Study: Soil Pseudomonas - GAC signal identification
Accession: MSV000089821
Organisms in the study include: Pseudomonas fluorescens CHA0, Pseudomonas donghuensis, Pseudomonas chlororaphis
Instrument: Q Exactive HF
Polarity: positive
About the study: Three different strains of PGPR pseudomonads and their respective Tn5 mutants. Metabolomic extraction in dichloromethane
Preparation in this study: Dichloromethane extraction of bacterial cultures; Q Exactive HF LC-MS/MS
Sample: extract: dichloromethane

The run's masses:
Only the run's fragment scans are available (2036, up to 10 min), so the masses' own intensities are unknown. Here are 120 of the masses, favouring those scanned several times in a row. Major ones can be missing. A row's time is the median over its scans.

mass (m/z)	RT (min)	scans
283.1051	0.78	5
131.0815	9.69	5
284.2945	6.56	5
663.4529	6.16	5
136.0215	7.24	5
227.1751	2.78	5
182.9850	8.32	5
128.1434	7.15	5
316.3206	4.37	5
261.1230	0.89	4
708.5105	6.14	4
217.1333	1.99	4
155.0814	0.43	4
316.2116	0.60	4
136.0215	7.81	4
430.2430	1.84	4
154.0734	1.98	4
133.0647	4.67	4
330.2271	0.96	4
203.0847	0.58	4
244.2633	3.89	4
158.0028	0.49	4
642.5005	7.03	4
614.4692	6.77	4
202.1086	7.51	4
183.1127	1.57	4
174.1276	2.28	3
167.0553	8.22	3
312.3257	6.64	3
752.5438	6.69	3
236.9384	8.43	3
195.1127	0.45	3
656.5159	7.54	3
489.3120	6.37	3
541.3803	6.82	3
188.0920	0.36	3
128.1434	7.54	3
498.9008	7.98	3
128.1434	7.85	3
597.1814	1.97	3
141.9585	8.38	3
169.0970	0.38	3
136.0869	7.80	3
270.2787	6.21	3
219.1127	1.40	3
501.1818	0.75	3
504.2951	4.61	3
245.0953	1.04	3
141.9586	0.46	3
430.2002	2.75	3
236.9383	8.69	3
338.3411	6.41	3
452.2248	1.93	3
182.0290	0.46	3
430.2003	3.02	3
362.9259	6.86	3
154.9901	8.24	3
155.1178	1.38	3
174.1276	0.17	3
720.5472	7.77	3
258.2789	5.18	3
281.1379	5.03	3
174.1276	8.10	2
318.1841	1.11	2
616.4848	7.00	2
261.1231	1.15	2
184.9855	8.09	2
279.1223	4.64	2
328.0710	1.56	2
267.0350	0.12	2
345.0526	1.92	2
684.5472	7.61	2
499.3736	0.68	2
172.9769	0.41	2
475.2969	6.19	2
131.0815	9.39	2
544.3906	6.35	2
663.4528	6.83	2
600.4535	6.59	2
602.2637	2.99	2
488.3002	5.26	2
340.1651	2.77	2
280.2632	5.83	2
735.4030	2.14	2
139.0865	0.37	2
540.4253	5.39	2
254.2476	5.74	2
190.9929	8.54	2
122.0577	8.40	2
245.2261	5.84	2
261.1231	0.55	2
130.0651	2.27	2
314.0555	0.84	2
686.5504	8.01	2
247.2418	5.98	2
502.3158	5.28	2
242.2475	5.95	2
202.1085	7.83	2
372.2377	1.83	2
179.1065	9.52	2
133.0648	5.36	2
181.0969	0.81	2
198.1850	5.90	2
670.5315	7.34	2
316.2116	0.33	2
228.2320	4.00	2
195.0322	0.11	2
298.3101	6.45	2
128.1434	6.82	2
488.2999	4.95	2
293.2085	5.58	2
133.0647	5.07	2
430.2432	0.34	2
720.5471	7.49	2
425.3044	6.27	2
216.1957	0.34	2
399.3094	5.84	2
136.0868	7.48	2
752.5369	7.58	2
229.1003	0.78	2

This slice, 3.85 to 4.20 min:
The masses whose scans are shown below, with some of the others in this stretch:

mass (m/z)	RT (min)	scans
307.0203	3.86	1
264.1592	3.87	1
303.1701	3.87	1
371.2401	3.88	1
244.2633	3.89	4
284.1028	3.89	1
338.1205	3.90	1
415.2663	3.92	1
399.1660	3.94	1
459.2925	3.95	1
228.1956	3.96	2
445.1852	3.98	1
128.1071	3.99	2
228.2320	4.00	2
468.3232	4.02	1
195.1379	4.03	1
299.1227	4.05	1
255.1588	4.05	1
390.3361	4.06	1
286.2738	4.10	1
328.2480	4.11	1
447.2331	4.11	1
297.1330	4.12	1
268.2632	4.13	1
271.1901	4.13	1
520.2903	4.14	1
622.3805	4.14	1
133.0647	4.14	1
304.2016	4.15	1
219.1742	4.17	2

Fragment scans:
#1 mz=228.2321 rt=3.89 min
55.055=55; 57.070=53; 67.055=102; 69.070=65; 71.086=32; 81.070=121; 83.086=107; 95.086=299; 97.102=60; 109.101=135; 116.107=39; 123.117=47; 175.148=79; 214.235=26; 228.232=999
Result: Ion C14H30NO+, likely [M+H]+ of C14H29NO; structure open.
Peak formulas, by exact mass:
  55.055 C4H7+
  57.070 C4H9+
  67.055 C5H7+
  69.070 C5H9+
  71.086 C5H11+
  81.070 C6H9+
  83.086 C6H11+
  95.086 C7H11+
  97.102 C7H13+
  109.101 C8H13+
  116.107 C6H14NO+
  123.117 C9H15+
  228.232 C14H30NO+ precursor

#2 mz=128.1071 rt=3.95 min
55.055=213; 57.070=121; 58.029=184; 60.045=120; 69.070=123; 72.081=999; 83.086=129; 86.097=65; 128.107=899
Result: Composition C7H14NO+; not identified further.
Peak formulas, by exact mass:
  55.055 C4H7+ (C3H7NO lost)
  57.070 C4H9+ (C3H5NO lost)
  58.029 C2H4NO+ (C5H10 lost)
  60.045 C2H6NO+ (C5H8 lost)
  69.070 C5H9+ (C2H5NO lost)
  72.081 C4H10N+ (C3H4O lost)
  83.086 C6H11+ (CH3NO lost)
  86.097 C5H12N+ (C2H2O lost)
  128.107 C7H14NO+ precursor

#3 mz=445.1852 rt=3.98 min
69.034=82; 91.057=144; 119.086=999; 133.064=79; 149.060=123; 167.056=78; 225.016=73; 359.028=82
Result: Tentative composition C24H29O8+.
Peak formulas, by exact mass:
  69.034 C4H5O+
  119.086 C9H11+
  133.064 C9H9O+
  149.060 C9H9O2+
  167.056 C5H11O6+

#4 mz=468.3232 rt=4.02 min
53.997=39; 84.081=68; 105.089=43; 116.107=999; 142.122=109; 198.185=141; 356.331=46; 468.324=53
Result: Fragments with one fitting formula: 116.107 C6H14NO+, 84.081 C5H10N+. Ranked ion formulas (unconfirmed): C26H47NO4P+ 0.33.

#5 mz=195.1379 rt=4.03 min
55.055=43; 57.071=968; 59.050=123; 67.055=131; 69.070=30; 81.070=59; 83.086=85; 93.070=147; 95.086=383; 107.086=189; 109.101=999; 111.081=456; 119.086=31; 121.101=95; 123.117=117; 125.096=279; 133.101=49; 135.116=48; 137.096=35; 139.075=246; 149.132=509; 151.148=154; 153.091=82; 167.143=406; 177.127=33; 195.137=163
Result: Composition C12H19O2+; not identified further.
Peak formulas, by exact mass:
  55.055 C4H7+
  57.071 C4H9+
  59.050 C3H7O+
  67.055 C5H7+
  81.070 C6H9+
  83.086 C6H11+
  93.070 C7H9+
  95.086 C7H11+
  107.086 C8H11+ (C4H8O2 lost)
  109.101 C8H13+ (C4H6O2 lost)
  111.081 C7H11O+ (C5H8O lost)
  121.101 C9H13+ (C3H6O2 lost)
  123.117 C9H15+ (C3H4O2 lost)
  125.096 C8H13O+ (C4H6O lost)
  133.101 C10H13+ (C2H6O2 lost)
  135.116 C10H15+ (C2H4O2 lost)
  139.075 C8H11O2+ (C4H8 lost)
  149.132 C11H17+ (CH2O2 lost)
  151.148 C11H19+ (CO2 lost)
  153.091 C9H13O2+ (C3H6 lost)
  167.143 C11H19O+ (CO lost)
  195.137 C12H19O2+ precursor

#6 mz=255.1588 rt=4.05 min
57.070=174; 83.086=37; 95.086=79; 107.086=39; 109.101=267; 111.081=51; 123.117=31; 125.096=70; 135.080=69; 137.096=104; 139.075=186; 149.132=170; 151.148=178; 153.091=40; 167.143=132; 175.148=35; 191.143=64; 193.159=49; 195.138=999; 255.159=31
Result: Ion C14H23O4+, likely [M+H]+ of C14H22O4; structure open.
Peak formulas, by exact mass:
  57.070 C4H9+
  95.086 C7H11+
  109.101 C8H13+
  111.081 C7H11O+
  125.096 C8H13O+
  135.080 C9H11O+
  137.096 C9H13O+
  139.075 C8H11O2+
  149.132 C11H17+
  151.148 C11H19+
  153.091 C9H13O2+
  167.143 C11H19O+ (C3H4O3 lost)
  191.143 C13H19O+ (CH2O2 + H2O lost)
  193.159 C13H21O+ (CH2O3 lost)
  195.138 C12H19O2+ (C2H4O2 lost)
  255.159 C14H23O4+ precursor

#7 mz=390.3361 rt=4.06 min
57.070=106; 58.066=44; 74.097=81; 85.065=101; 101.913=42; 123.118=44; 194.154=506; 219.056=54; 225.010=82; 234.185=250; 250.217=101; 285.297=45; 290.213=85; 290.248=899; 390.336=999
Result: Ion C25H44NO2+, likely [M+H]+ of C25H43NO2; structure open.
Peak formulas, by exact mass:
  57.070 C4H9+
  58.066 C3H8N+
  74.097 C4H12N+
  85.065 C5H9O+
  123.118 C9H15+
  194.154 C12H20NO+
  234.185 C15H24NO+
  250.217 C16H28NO+
  290.248 C19H32NO+
  390.336 C25H44NO2+ precursor

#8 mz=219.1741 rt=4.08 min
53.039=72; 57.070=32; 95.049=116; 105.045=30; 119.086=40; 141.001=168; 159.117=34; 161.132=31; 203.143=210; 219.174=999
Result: Ion C15H23O+, likely [M+H]+ of C15H22O; structure open.
Peak formulas, by exact mass:
  53.039 C4H5+
  57.070 C4H9+
  95.049 C6H7O+
  119.086 C9H11+
  159.117 C12H15+ (C3H8O lost)
  161.132 C12H17+ (C3H6O lost)
  203.143 C14H19O+ (CH4 lost)
  219.174 C15H23O+ precursor

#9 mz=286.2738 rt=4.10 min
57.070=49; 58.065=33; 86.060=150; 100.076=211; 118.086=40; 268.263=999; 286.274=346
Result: Ion C17H36NO2+, likely [M+H]+ of C17H35NO2; structure open.
Peak formulas, by exact mass:
  57.070 C4H9+
  86.060 C4H8NO+
  100.076 C5H10NO+
  118.086 C5H12NO2+
  268.263 C17H34NO+ (H2O lost)
  286.274 C17H36NO2+ precursor

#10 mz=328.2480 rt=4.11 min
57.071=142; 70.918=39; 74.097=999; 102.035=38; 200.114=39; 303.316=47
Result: Tentative composition C18H34NO4+.
Peak formulas, by exact mass:
  57.071 C4H9+
  74.097 C4H12N+

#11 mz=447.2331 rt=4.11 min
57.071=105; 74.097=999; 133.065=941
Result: Ranked ion formulas (unconfirmed): C20H35N2O9+ 0.59. If C20H35N2O9+: assigned ions: 133.065 C9H9O+, 74.097 C4H12N+, 57.071 C4H9+.

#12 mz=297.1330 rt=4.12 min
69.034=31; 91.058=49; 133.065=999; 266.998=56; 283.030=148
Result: Ion C15H21O6+, likely [M+H]+ of C15H20O6; structure open. Class: Benzene and substituted derivatives.
Peak formulas, by exact mass:
  133.065 C9H9O+

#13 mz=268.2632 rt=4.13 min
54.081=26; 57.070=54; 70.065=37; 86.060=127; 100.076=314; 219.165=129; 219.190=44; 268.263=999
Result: Appears at about the same time as scan 9, and together they fit one molecule, C17H35NO2, as [M+H]+ there and [M+H-H2O]+ here. The ion is then C17H34NO+.
Peak formulas, by exact mass:
  57.070 C4H9+
  70.065 C4H8N+
  86.060 C4H8NO+
  100.076 C5H10NO+
  268.263 C17H34NO+ precursor

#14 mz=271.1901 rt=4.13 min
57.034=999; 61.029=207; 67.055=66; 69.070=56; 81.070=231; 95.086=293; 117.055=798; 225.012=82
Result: Ion C15H27O4+, likely [M+H]+ of C15H26O4; structure open.
Peak formulas, by exact mass:
  57.034 C3H5O+
  61.029 C2H5O2+
  67.055 C5H7+
  69.070 C5H9+
  81.070 C6H9+
  95.086 C7H11+
  117.055 C5H9O3+

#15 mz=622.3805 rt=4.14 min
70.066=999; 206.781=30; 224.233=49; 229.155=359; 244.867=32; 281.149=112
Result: Composition C31H52N5O8+; not identified further. This ion alone may not settle the call.
Peak formulas, by exact mass:
  70.066 C4H8N+
  229.155 C11H21N2O3+
  281.149 C14H21N2O4+

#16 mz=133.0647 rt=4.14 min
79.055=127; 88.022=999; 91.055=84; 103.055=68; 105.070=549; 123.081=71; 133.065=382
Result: Composition C9H9O+; not identified further.

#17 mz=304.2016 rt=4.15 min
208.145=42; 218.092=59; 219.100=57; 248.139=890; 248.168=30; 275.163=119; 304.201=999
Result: Ion C17H26N3O2+, likely [M+H]+ of C17H25N3O2; structure open.
Peak formulas, by exact mass:
  208.145 C11H18N3O+ (C6H8O lost)
  248.139 C13H18N3O2+ (C4H8 lost)
  275.163 C15H21N3O2+•
  304.201 C17H26N3O2+ precursor

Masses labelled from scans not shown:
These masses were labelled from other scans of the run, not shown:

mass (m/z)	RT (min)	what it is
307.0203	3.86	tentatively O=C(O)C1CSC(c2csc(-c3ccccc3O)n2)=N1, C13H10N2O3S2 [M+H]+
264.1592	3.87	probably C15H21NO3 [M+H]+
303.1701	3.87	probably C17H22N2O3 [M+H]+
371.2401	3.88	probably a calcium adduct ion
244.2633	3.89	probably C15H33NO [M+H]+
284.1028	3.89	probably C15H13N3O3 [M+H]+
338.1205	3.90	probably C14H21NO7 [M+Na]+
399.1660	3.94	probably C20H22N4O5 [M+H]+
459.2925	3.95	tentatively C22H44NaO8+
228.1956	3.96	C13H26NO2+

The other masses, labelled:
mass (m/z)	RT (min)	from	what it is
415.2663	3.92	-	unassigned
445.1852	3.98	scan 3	tentatively C24H29O8+
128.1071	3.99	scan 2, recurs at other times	C7H14NO+ (perhaps background, or a peak's tail)
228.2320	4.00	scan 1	probably C14H29NO [M+H]+
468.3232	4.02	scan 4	unassigned
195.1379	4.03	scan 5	C12H19O2+
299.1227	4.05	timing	probably [M+2Na-H]+ of the molecule that gives 255.1588 (C14H22O4)
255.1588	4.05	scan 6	probably C14H22O4 [M+H]+
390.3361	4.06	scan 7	probably C25H43NO2 [M+H]+
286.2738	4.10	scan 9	probably C17H35NO2 [M+H]+
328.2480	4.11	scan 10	tentatively C18H34NO4+
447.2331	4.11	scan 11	unassigned
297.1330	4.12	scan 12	probably C15H20O6 [M+H]+
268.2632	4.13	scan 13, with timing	probably [M+H-H2O]+ of the molecule that gives 286.2738 (C17H35NO2)
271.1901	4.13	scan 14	probably C15H26O4 [M+H]+
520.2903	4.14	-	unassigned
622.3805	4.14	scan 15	probably C31H52N5O8+
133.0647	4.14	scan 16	probably C9H9O+
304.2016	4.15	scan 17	probably C17H25N3O2 [M+H]+
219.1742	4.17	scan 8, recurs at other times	probably C15H22O [M+H]+ (perhaps background, or a peak's tail)

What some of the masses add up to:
- At 4.05 min, 2 masses probably come from one molecule, C14H22O4: 255.1588 [M+H]+ and 299.1227 [M+2Na-H]+.
- At 4.10 min, 2 masses probably come from one molecule, C17H35NO2: 286.2738 [M+H]+ and 268.2632 [M+H-H2O]+.